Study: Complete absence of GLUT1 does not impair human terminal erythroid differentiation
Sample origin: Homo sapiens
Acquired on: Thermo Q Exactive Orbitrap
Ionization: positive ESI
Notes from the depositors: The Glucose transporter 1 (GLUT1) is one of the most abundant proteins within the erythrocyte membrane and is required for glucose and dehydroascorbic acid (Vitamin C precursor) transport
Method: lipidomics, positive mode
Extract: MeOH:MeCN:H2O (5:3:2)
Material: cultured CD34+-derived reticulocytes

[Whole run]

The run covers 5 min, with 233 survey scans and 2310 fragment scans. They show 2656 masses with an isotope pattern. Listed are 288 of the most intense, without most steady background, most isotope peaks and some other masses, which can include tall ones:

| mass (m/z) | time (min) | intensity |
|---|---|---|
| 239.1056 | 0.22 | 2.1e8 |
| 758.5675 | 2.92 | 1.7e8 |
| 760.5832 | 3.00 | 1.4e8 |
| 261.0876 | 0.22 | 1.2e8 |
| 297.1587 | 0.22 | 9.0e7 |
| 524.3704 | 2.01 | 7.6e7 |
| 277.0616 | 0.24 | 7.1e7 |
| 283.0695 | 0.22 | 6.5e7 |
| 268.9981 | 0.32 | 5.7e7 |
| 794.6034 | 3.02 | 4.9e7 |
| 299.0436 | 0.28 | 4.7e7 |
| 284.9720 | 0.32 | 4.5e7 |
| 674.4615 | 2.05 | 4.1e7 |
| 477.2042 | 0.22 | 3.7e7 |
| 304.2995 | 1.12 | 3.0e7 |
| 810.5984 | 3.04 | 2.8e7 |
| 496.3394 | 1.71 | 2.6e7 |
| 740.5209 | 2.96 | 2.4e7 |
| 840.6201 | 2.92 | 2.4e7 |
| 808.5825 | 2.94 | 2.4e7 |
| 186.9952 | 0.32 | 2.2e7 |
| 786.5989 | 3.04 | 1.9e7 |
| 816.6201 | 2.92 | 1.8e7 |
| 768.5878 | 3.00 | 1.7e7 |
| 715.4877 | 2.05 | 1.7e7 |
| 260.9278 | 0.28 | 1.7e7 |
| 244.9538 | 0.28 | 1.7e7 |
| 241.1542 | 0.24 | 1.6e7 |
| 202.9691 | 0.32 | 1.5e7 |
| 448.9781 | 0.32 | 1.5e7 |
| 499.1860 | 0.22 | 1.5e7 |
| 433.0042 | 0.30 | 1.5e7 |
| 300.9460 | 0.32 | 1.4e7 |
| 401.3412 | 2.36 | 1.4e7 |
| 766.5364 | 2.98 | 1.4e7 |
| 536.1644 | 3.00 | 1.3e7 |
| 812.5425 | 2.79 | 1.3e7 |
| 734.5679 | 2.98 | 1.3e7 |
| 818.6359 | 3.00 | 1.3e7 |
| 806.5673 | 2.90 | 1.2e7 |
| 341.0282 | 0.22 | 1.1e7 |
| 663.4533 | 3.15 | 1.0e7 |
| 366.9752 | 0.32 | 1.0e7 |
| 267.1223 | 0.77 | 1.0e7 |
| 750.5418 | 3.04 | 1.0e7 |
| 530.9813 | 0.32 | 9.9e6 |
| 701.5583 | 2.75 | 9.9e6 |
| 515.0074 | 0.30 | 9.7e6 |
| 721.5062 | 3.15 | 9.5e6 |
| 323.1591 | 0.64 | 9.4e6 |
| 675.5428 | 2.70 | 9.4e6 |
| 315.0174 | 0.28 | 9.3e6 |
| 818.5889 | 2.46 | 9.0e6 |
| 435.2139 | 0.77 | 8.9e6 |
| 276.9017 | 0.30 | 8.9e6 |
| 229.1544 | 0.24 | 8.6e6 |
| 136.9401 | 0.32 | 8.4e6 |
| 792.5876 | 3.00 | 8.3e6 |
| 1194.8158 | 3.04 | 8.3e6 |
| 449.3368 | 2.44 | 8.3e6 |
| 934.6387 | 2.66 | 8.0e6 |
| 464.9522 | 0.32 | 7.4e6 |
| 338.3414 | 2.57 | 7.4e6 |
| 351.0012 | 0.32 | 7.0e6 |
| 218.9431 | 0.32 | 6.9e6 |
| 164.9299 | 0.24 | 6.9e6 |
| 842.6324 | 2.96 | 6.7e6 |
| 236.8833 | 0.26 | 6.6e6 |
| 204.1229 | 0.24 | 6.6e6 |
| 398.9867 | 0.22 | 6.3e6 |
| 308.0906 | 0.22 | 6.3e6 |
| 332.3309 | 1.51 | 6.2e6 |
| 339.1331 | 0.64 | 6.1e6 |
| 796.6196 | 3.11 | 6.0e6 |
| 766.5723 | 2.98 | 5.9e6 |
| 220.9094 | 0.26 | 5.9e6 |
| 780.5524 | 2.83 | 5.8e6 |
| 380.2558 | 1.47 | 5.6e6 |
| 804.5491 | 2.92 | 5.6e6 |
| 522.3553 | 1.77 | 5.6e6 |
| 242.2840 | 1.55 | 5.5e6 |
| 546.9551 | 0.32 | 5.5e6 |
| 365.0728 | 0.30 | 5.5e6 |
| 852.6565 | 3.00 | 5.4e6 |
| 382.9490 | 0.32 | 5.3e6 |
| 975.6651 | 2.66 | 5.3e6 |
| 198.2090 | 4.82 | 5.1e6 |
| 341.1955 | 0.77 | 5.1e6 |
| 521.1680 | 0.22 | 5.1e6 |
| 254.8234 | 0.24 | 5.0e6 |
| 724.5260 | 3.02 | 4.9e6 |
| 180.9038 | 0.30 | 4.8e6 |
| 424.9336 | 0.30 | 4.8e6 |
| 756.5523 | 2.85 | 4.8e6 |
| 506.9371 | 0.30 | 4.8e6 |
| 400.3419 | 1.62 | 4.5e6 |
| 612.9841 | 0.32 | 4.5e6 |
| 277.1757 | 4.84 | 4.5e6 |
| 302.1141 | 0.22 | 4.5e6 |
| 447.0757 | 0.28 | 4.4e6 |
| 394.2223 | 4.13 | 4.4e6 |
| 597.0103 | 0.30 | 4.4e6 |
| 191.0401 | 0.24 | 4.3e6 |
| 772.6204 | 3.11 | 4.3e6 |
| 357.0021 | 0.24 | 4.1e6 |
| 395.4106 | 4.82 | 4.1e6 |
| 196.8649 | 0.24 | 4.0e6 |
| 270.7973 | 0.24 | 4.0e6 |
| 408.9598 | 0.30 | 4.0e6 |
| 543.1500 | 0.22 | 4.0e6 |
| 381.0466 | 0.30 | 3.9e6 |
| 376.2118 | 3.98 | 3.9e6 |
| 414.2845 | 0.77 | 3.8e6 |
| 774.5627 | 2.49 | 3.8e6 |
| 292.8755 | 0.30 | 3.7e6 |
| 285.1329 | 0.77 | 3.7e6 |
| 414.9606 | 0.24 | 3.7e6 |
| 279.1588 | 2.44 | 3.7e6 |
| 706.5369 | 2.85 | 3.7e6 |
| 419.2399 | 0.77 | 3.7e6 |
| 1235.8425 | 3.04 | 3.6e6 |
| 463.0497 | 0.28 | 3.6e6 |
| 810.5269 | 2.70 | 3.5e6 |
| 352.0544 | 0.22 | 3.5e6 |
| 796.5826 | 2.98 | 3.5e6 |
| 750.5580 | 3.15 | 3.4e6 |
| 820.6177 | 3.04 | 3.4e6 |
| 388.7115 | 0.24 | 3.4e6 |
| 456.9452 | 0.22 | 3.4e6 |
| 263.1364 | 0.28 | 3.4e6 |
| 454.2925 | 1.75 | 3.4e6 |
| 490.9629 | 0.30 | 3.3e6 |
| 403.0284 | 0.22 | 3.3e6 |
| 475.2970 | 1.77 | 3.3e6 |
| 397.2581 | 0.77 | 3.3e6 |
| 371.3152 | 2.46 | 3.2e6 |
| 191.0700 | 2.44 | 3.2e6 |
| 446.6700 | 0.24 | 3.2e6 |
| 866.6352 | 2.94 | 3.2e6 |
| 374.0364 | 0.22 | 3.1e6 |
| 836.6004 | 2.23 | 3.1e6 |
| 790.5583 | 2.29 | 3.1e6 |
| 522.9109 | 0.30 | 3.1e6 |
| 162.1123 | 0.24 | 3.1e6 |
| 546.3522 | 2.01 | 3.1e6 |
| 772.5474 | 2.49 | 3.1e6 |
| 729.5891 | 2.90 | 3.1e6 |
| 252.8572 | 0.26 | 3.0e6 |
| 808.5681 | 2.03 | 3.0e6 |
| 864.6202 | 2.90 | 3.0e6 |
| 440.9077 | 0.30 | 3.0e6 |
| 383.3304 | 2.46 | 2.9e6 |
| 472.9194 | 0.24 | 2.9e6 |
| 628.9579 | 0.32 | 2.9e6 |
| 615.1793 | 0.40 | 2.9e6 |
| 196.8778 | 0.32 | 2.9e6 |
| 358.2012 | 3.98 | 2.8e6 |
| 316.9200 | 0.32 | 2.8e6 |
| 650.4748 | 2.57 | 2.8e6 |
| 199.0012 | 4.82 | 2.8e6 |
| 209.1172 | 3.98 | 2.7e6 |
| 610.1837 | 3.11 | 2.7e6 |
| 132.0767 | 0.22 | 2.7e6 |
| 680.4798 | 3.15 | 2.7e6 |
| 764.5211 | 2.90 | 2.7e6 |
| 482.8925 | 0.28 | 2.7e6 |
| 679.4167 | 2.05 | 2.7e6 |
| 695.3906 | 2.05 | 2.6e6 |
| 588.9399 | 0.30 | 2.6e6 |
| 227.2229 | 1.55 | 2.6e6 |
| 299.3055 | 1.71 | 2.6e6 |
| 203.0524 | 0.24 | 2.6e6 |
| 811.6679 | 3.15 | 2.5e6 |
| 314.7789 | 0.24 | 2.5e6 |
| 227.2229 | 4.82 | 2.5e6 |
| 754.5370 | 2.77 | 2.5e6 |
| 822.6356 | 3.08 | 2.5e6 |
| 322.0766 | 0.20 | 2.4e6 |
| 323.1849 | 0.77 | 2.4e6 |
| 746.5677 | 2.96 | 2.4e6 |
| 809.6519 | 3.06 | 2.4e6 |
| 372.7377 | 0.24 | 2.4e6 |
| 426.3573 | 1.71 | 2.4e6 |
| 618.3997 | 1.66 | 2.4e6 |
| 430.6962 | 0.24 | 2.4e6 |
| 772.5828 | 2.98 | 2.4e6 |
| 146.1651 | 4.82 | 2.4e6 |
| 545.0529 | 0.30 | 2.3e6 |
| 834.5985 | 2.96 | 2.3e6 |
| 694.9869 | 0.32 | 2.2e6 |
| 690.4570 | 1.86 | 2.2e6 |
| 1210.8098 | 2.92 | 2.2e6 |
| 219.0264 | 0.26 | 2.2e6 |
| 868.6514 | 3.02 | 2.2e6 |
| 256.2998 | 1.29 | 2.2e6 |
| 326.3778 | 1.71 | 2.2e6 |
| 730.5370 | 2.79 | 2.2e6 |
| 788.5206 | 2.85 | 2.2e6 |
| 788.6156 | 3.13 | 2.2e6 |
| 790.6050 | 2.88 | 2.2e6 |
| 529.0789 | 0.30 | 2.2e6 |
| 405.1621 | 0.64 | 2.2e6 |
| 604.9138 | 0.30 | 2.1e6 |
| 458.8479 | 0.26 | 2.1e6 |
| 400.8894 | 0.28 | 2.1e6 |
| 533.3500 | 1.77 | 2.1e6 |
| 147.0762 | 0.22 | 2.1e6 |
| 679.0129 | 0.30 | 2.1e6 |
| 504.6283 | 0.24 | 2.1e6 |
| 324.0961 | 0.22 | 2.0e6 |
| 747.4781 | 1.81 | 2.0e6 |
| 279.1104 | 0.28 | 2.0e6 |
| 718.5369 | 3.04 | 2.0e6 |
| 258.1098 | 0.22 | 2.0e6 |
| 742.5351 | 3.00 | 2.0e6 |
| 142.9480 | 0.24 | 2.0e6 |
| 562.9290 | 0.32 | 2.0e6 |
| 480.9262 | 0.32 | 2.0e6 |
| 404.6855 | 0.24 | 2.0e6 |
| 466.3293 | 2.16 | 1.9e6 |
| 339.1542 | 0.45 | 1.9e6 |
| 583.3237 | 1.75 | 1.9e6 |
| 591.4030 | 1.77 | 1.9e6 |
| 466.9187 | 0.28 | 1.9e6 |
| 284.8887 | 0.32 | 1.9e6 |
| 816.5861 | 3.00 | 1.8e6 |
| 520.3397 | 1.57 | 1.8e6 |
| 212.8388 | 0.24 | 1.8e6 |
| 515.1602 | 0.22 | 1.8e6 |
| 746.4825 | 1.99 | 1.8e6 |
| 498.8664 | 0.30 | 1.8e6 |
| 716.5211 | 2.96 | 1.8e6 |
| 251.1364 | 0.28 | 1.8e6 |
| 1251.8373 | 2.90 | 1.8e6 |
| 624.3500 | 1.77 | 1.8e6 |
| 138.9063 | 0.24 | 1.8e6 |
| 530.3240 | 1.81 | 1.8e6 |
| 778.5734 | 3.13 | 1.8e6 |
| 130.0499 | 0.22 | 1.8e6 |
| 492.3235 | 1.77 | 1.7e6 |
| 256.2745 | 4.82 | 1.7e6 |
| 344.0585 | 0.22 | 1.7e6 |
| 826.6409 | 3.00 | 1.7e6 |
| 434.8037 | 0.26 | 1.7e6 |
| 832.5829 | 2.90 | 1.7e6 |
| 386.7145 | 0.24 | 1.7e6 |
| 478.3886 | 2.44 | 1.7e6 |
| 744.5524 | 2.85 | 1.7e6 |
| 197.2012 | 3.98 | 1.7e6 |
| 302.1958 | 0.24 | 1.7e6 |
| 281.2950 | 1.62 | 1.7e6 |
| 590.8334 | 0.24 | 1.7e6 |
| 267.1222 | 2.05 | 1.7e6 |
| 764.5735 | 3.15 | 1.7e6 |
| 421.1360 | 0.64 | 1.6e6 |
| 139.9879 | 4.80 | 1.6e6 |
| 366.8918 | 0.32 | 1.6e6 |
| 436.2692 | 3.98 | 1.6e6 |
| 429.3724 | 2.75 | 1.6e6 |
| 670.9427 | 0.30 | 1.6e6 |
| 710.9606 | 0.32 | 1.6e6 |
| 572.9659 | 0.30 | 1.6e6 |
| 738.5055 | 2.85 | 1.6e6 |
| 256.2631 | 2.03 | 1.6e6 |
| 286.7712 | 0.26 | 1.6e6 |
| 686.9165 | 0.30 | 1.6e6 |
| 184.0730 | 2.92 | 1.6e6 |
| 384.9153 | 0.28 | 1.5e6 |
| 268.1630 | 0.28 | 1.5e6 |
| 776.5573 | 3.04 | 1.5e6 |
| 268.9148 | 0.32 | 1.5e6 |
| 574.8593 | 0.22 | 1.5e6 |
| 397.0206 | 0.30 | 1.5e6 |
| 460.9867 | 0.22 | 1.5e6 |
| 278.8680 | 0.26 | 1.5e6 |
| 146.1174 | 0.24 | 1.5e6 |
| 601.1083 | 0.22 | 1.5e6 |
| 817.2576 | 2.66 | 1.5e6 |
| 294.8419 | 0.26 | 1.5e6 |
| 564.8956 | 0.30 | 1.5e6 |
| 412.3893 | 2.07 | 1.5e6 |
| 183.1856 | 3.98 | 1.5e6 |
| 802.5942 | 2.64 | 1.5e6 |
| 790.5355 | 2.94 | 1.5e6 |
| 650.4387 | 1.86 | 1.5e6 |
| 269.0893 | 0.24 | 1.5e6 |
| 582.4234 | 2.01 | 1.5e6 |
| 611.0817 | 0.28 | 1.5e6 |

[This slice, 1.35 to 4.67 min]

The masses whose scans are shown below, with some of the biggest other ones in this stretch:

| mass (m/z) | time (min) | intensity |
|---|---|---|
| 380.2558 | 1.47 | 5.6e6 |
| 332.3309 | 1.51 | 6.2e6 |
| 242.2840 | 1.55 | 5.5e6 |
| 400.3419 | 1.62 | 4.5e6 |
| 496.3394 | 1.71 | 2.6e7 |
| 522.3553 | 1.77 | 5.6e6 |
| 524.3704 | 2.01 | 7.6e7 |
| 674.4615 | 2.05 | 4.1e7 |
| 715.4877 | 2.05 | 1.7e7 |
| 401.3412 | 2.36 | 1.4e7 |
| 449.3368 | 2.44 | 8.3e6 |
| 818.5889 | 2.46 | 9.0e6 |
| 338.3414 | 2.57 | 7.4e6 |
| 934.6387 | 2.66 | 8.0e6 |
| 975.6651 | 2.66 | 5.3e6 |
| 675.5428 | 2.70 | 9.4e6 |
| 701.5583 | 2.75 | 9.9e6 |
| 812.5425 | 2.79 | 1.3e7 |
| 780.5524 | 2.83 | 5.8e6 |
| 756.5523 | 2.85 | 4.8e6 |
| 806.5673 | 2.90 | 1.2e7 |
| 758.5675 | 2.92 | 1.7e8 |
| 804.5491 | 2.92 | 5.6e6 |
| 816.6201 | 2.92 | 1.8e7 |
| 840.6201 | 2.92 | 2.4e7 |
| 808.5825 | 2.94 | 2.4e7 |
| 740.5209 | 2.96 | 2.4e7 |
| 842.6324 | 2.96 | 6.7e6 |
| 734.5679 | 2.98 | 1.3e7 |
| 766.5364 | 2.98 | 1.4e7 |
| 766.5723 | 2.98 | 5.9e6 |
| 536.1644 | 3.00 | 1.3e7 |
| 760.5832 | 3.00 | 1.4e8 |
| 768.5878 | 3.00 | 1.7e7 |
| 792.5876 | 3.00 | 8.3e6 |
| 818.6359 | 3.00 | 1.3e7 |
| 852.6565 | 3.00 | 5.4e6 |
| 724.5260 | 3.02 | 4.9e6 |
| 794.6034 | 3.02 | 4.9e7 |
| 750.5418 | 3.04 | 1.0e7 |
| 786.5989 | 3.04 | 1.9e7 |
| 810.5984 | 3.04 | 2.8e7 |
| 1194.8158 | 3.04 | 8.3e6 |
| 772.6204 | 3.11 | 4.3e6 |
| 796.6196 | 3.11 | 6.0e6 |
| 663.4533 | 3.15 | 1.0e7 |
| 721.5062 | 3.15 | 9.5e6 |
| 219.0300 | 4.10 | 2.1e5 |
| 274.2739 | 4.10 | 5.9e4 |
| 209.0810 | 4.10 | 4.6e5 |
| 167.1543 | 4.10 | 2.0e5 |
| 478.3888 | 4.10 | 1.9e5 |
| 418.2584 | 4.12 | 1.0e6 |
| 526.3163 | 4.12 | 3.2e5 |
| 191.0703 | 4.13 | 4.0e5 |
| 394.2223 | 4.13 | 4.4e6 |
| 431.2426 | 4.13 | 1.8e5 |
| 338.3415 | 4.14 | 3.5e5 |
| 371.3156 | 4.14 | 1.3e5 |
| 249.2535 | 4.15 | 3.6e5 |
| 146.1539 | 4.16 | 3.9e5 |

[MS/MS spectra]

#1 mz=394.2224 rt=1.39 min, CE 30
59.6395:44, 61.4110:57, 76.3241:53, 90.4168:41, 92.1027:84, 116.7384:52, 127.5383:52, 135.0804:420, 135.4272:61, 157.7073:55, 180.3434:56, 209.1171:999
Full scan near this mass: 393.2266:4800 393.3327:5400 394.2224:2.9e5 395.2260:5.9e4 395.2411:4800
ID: [M+NH4]+ of C21H28O6: Bisphenol A bis(2,3-dihydroxypropyl) ether, CC(C)(c1ccc(OCC(O)CO)cc1)c1ccc(OCC(O)CO)cc1. Confidence 0.93. Class: Benzene and substituted derivatives.
Possible structures for C21H28O6 [M+NH4]+ (probability): Bisphenol A bis(2,3-dihydroxypropyl) ether, CC(C)(c1ccc(OCC(O)CO)cc1)c1ccc(OCC(O)CO)cc1: 0.93 | other: 0.07
Peaks: m/z 209.1171 C12H17O3+ from *C(C)(C)c1ccc(OCC(O)CO)cc1 | m/z 135.0804 C9H11O+

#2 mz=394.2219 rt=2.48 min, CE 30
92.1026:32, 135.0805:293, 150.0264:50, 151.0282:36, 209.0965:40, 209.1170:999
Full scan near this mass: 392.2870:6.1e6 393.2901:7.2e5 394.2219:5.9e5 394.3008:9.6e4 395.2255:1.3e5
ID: [M+NH4]+ of C21H28O6: Bisphenol A bis(2,3-dihydroxypropyl) ether, CC(C)(c1ccc(OCC(O)CO)cc1)c1ccc(OCC(O)CO)cc1. Confidence 0.93. Class: Benzene and substituted derivatives.
Possible structures for C21H28O6 [M+NH4]+ (probability): Bisphenol A bis(2,3-dihydroxypropyl) ether, CC(C)(c1ccc(OCC(O)CO)cc1)c1ccc(OCC(O)CO)cc1: 0.93 | other: 0.07
Peaks: m/z 209.1170 C12H17O3+ from *C(C)(C)c1ccc(OCC(O)CO)cc1 | m/z 209.0965 C15H13O+ | m/z 135.0805 C9H11O+

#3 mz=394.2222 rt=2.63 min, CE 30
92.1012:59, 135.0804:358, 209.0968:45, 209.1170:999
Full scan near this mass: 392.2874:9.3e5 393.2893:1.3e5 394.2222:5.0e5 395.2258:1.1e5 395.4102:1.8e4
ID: [M+NH4]+ of C21H28O6: Bisphenol A bis(2,3-dihydroxypropyl) ether, CC(C)(c1ccc(OCC(O)CO)cc1)c1ccc(OCC(O)CO)cc1. Confidence 0.93. Class: Benzene and substituted derivatives.
Possible structures for C21H28O6 [M+NH4]+ (probability): Bisphenol A bis(2,3-dihydroxypropyl) ether, CC(C)(c1ccc(OCC(O)CO)cc1)c1ccc(OCC(O)CO)cc1: 0.93 | other: 0.07
Peaks: m/z 209.1170 C12H17O3+ from *C(C)(C)c1ccc(OCC(O)CO)cc1 | m/z 209.0968 C15H13O+ | m/z 135.0804 C9H11O+

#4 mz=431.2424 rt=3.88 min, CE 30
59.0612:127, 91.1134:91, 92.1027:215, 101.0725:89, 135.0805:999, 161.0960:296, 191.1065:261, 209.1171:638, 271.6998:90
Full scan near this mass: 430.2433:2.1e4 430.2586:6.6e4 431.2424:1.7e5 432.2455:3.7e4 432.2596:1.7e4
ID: C25H35O6+; most likely C25H34O6 as [M+H]+. No structure assigned. Confidence 0.76. Class: Benzene and substituted derivatives.
Peaks: m/z 209.1171 C12H17O3+ | m/z 191.1065 C12H15O2+ | m/z 161.0960 C11H13O+ | m/z 135.0805 C9H11O+

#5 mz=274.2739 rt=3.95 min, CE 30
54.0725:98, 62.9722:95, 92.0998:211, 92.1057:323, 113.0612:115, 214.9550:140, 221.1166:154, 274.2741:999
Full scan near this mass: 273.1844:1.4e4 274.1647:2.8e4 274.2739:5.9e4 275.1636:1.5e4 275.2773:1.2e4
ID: Ion formula probably C16H36NO2+.

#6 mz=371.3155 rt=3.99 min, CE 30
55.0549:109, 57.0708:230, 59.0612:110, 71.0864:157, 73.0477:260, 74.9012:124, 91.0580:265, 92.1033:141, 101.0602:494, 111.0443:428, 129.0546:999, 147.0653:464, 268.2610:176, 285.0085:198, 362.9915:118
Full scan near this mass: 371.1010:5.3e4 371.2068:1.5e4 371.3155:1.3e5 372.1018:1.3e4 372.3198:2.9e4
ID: Likely Di(2-ethylhexyl) adipate, CCCCC(CC)COC(=O)CCCCC(=O)OCC(CC)CCCC (C22H42O4, [M+H]+). Confidence 0.86. Class: Fatty Acyls.
Possible structures for C22H42O4 [M+H]+ (probability): Di(2-ethylhexyl) adipate, CCCCC(CC)COC(=O)CCCCC(=O)OCC(CC)CCCC: 0.86 | other: 0.14
Peaks: m/z 147.0653 C6H11O4+ | m/z 129.0546 C6H9O3+ | m/z 111.0443 C6H7O2+ | m/z 101.0602 C5H9O2+ | m/z 71.0864 C5H11+ | m/z 57.0708 C4H9+ from *CCCC | m/z 55.0549 C4H7+

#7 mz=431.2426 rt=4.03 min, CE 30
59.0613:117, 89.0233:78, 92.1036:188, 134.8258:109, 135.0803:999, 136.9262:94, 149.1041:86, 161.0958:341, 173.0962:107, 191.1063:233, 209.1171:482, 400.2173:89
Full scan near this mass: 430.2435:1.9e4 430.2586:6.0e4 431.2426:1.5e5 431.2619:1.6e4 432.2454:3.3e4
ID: C25H35O6+; most likely C25H34O6 as [M+H]+. No structure assigned. Confidence 0.75. Class: Benzene and substituted derivatives.
Peaks: m/z 209.1171 C12H17O3+ | m/z 191.1063 C12H15O2+ | m/z 173.0962 C12H13O+ | m/z 161.0958 C11H13O+ | m/z 135.0803 C9H11O+ | m/z 89.0233 C3H5O3+

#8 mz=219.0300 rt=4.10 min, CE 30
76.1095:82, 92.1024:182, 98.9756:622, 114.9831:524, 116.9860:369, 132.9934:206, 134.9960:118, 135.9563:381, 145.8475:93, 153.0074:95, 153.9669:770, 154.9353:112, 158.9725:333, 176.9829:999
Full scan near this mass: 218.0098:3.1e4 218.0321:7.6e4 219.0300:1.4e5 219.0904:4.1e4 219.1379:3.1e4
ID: Likely inorganic or metal-containing ion. Confidence 0.80. The spectrum may be mixed.

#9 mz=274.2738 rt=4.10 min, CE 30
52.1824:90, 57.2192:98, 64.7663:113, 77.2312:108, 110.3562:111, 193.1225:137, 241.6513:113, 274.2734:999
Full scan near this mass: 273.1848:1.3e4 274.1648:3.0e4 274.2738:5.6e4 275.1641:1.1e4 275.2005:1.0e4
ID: Ion formula probably C16H36NO2+. A better scan would help confirm this.

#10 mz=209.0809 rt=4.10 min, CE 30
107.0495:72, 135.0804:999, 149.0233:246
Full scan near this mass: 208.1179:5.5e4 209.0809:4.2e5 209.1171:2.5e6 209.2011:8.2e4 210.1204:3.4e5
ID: C11H13O4+; most likely C11H12O4 as [M+H]+. No structure assigned. Confidence 0.79. The spectrum may be mixed.
Peaks: m/z 149.0233 C8H5O3+ | m/z 135.0804 C9H11O+ | m/z 107.0495 C7H7O+

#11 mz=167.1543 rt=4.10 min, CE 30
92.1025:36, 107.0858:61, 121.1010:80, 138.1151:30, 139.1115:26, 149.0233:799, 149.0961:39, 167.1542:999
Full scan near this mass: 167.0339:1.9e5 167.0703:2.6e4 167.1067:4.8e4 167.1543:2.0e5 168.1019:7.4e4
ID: Ion formula probably C10H19N2+. The call may need more than this one scan. The spectrum may be mixed.

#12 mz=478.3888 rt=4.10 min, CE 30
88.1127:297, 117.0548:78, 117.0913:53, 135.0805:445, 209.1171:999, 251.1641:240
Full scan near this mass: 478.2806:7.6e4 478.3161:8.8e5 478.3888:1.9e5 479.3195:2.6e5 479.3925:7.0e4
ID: Ion formula probably C29H52NO4+. Confidence 0.62. The spectrum may be mixed.
Peaks: m/z 251.1641 C15H23O3+ | m/z 209.1171 C12H17O3+ | m/z 135.0805 C9H11O+ | m/z 117.0913 C6H13O2+ | m/z 117.0548 C5H9O3+ | m/z 88.1127 C5H14N+

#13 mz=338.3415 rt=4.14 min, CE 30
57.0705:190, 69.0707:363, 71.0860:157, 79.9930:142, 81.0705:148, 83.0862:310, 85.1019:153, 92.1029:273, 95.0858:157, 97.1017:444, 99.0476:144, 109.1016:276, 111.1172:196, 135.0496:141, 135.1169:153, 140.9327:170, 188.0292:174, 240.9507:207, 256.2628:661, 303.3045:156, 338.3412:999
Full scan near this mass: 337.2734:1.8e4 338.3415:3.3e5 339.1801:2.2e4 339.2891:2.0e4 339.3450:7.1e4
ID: Ion formula C22H44NO+; adduct and structure open. Confidence 1.00.
Peaks: m/z 338.3412 C22H44NO+ (precursor) | m/z 303.3045 C22H39+ | m/z 135.1169 C10H15+ | m/z 111.1172 C8H15+ | m/z 109.1016 C8H13+ | m/z 97.1017 C7H13+ | m/z 95.0858 C7H11+ | m/z 85.1019 C6H13+ | m/z 83.0862 C6H11+ | m/z 81.0705 C6H9+ | m/z 71.0860 C5H11+ | m/z 69.0707 C5H9+ | m/z 57.0705 C4H9+

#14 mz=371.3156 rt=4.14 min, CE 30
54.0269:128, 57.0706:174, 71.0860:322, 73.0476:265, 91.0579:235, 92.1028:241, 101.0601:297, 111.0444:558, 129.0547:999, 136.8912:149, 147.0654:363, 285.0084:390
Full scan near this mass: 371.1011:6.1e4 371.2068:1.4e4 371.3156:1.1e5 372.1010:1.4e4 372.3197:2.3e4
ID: Likely Di(2-ethylhexyl) adipate, CCCCC(CC)COC(=O)CCCCC(=O)OCC(CC)CCCC (C22H42O4, [M+H]+). Confidence 0.85. Class: Fatty Acyls. The spectrum may be mixed.
Possible structures for C22H42O4 [M+H]+ (probability): Di(2-ethylhexyl) adipate, CCCCC(CC)COC(=O)CCCCC(=O)OCC(CC)CCCC: 0.85 | other: 0.15
Peaks: m/z 147.0654 C6H11O4+ | m/z 129.0547 C6H9O3+ | m/z 111.0444 C6H7O2+ | m/z 101.0601 C5H9O2+ | m/z 71.0860 C5H11+ | m/z 57.0706 C4H9+ from *CCCC

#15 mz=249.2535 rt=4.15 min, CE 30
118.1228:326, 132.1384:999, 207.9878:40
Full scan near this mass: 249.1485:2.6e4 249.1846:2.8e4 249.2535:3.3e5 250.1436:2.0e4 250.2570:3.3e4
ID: No annotation.

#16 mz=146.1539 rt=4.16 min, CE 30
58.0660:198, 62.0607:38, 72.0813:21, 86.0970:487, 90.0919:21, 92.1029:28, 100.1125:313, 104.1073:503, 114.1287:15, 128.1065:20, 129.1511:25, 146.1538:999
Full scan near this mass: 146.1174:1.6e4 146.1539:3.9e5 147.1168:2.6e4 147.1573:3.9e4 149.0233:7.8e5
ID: C8H20NO+; most likely C8H19NO as [M+H]+. No structure assigned. Confidence 0.90.
Possible structures for C8H19NO [M+H]+ (probability): N-ethyl-N-propylpropan-1-amine oxide, CCC[N+]([O-])(CC)CCC: 0.31 | CCCC[N+](C)([O-])CCC (in silico): 0.06 | other: 0.63
Peaks: m/z 146.1538 C8H20NO+ (precursor) | m/z 104.1073 C5H14NO+ | m/z 100.1125 C6H14N+ | m/z 90.0919 C4H12NO+ | m/z 86.0970 C5H12N+ | m/z 72.0813 C4H10N+ | m/z 62.0607 C2H8NO+ | m/z 58.0660 C3H8N+

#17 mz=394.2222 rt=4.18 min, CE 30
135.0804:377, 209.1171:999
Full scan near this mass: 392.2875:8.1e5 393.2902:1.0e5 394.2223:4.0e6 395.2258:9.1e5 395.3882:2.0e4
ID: [M+NH4]+ of C21H28O6: Bisphenol A bis(2,3-dihydroxypropyl) ether, CC(C)(c1ccc(OCC(O)CO)cc1)c1ccc(OCC(O)CO)cc1. Confidence 0.93. Class: Benzene and substituted derivatives.
Possible structures for C21H28O6 [M+NH4]+ (probability): Bisphenol A bis(2,3-dihydroxypropyl) ether, CC(C)(c1ccc(OCC(O)CO)cc1)c1ccc(OCC(O)CO)cc1: 0.93 | other: 0.07
Peaks: m/z 209.1171 C12H17O3+ from *C(C)(C)c1ccc(OCC(O)CO)cc1 | m/z 135.0804 C9H11O+

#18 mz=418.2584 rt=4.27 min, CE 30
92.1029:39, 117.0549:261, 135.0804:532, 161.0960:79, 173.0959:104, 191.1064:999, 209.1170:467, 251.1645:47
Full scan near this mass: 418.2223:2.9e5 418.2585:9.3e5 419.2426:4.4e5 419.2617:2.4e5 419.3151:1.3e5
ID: C24H36NO5+; most likely C24H32O5 as [M+NH4]+. No structure assigned. Confidence 0.99. Class: Benzene and substituted derivatives.
Possible structures for C24H32O5 [M+NH4]+ (probability): CCCOCC(O)COc1ccc(C(C)(C)c2ccc(OCC3CO3)cc2)cc1: 0.27 | CC(C)OCC(O)COc1ccc(C(C)(C)c2ccc(OCC3CO3)cc2)cc1 (in silico): 0.16 | other: 0.57
Peaks: m/z 251.1645 C15H23O3+ | m/z 209.1170 C12H17O3+ | m/z 191.1064 C12H15O2+ | m/z 173.0959 C12H13O+ | m/z 161.0960 C11H13O+ | m/z 135.0804 C9H11O+ | m/z 117.0549 C5H9O3+

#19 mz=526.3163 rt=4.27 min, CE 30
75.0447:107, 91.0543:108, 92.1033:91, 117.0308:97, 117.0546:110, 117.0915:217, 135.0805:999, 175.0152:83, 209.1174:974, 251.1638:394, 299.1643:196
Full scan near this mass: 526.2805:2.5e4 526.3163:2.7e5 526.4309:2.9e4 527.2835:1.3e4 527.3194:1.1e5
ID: C31H44NO6+; most likely C31H40O6 as [M+NH4]+. No structure assigned. Confidence 0.93. Class: Benzene and substituted derivatives.
Possible structures for C31H40O6 [M+NH4]+ (probability): CC(C)OCC(O)COc1ccc(C(C)(C)c2ccc(OCC(O)COCc3ccccc3)cc2)cc1 (in silico): 0.21 | other: 0.79
Peaks: m/z 299.1643 C19H23O3+ | m/z 209.1174 C12H17O3+ | m/z 135.0805 C9H11O+ | m/z 117.0915 C6H13O2+ | m/z 117.0546 C5H9O3+ | m/z 91.0543 C7H7+ | m/z 75.0447 C3H7O2+

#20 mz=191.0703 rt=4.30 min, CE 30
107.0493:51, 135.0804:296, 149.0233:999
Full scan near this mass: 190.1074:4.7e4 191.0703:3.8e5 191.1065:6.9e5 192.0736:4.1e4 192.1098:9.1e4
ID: Ion formula C11H11O3+; adduct and structure open. Confidence 0.96.
Possible structures for C11H12O4 [M+H-H2O]+ (probability): 2-propoxycarbonylbenzoic acid, CCCOC(=O)c1ccccc1C(=O)O: 0.12 | other: 0.88
Peaks: m/z 149.0233 C8H5O3+ | m/z 135.0804 C9H11O+ | m/z 107.0493 C7H7O+

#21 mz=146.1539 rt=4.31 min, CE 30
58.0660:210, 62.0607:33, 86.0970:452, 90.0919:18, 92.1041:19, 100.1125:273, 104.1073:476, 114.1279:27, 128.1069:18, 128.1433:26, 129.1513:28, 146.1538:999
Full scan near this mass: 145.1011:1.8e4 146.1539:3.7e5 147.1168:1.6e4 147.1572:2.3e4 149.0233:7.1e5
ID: C8H20NO+; most likely C8H19NO as [M+H]+. No structure assigned. Confidence 0.90. Class: Organonitrogen compounds.
Possible structures for C8H19NO [M+H]+ (probability): N-ethyl-N-propylpropan-1-amine oxide, CCC[N+]([O-])(CC)CCC: 0.31 | CCCC[N+](C)([O-])CCC (in silico): 0.06 | other: 0.63
Peaks: m/z 146.1538 C8H20NO+ (precursor) | m/z 128.1433 C8H18N+ | m/z 114.1279 C7H16N+ | m/z 104.1073 C5H14NO+ | m/z 100.1125 C6H14N+ | m/z 86.0970 C5H12N+ | m/z 62.0607 C2H8NO+ | m/z 58.0660 C3H8N+

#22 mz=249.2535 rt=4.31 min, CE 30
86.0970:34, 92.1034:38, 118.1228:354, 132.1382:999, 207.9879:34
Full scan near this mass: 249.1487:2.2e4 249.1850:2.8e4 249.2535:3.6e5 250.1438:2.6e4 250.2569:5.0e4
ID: No annotation.

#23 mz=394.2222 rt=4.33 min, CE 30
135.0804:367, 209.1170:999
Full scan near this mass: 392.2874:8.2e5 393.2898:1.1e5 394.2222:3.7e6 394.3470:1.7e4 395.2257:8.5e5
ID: [M+NH4]+ of C21H28O6: Bisphenol A bis(2,3-dihydroxypropyl) ether, CC(C)(c1ccc(OCC(O)CO)cc1)c1ccc(OCC(O)CO)cc1. Confidence 0.93.
Possible structures for C21H28O6 [M+NH4]+ (probability): Bisphenol A bis(2,3-dihydroxypropyl) ether, CC(C)(c1ccc(OCC(O)CO)cc1)c1ccc(OCC(O)CO)cc1: 0.93 | other: 0.07
Peaks: m/z 209.1170 C12H17O3+ from *C(C)(C)c1ccc(OCC(O)CO)cc1 | m/z 135.0804 C9H11O+

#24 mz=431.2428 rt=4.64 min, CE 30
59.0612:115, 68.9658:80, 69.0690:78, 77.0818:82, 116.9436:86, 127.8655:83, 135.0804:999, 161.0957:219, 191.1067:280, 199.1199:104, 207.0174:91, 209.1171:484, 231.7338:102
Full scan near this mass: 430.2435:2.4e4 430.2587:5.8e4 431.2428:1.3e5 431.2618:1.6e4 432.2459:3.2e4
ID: Ion formula probably C25H35O6+. Confidence 0.75. Class: Benzene and substituted derivatives. A better scan would help confirm this.
Peaks: m/z 209.1171 C12H17O3+ | m/z 191.1067 C12H15O2+ | m/z 161.0957 C11H13O+ | m/z 135.0804 C9H11O+

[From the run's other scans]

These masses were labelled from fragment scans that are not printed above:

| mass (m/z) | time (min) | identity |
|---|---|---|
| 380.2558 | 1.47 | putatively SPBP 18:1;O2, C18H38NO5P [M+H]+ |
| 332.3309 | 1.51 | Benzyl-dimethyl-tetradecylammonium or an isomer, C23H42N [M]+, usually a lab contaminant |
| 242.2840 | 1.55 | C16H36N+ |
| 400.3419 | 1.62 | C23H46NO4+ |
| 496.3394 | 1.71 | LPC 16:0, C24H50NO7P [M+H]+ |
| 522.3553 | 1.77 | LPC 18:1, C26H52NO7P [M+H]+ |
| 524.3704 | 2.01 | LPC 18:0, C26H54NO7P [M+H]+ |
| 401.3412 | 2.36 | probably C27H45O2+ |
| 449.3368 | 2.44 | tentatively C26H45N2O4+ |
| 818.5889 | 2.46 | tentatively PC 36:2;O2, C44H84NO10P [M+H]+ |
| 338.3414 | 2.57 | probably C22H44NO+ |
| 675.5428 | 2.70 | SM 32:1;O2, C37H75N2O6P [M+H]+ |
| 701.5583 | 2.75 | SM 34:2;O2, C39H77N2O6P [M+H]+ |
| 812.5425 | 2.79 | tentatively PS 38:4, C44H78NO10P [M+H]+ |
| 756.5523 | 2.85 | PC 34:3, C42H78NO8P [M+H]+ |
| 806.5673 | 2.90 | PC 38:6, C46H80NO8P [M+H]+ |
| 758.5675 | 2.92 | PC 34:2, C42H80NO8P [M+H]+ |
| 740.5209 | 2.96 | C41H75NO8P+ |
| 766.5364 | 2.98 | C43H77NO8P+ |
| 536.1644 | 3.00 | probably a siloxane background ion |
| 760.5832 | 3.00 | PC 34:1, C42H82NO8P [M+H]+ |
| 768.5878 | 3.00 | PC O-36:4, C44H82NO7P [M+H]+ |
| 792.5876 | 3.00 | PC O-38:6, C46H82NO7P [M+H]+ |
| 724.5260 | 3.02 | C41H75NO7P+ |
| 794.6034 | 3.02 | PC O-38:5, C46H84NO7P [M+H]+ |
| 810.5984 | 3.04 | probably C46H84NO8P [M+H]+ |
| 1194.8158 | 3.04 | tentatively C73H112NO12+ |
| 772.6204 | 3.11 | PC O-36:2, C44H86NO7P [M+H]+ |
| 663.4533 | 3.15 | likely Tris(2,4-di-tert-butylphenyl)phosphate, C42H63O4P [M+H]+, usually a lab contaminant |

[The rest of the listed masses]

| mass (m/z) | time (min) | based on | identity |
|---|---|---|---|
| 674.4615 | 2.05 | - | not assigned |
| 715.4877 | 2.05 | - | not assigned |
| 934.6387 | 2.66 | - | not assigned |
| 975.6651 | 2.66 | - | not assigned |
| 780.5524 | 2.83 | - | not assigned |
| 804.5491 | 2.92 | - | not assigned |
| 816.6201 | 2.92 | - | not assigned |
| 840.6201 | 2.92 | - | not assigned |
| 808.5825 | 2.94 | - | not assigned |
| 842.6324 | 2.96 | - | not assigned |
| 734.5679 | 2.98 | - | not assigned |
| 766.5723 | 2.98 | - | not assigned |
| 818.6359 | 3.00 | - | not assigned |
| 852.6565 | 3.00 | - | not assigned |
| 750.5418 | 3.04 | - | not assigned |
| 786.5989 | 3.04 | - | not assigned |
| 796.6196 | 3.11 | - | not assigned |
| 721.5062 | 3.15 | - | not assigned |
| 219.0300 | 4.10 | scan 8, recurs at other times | probably an inorganic or metal-containing ion (perhaps background, or a peak's tail) |
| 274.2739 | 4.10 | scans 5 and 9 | tentatively C16H36NO2+ |
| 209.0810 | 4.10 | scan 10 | probably C11H12O4 [M+H]+ (the spectrum may be mixed) |
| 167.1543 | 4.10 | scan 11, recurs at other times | tentatively C10H19N2+ (the spectrum may be mixed) (perhaps background, or a peak's tail) |
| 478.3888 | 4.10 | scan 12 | tentatively C29H52NO4+ (the spectrum may be mixed) |
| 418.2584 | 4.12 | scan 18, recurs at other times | probably C24H32O5 [M+NH4]+ (perhaps background, or a peak's tail) |
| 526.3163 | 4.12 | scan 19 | probably C31H40O6 [M+NH4]+ |
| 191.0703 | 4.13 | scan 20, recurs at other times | C11H11O3+ (perhaps background, or a peak's tail) |
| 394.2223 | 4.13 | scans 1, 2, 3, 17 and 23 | Bisphenol A bis(2,3-dihydroxypropyl) ether, C21H28O6 [M+NH4]+, usually a lab contaminant |
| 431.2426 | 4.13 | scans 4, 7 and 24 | probably C25H34O6 [M+H]+ |
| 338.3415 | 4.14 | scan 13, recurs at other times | C22H44NO+ (perhaps background, or a peak's tail) |
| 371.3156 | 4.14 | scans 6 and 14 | likely Di(2-ethylhexyl) adipate, C22H42O4 [M+H]+, usually a lab contaminant |
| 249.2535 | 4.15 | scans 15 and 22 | not assigned |
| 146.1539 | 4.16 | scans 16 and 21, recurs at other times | probably C8H19NO [M+H]+ (perhaps background, or a peak's tail) |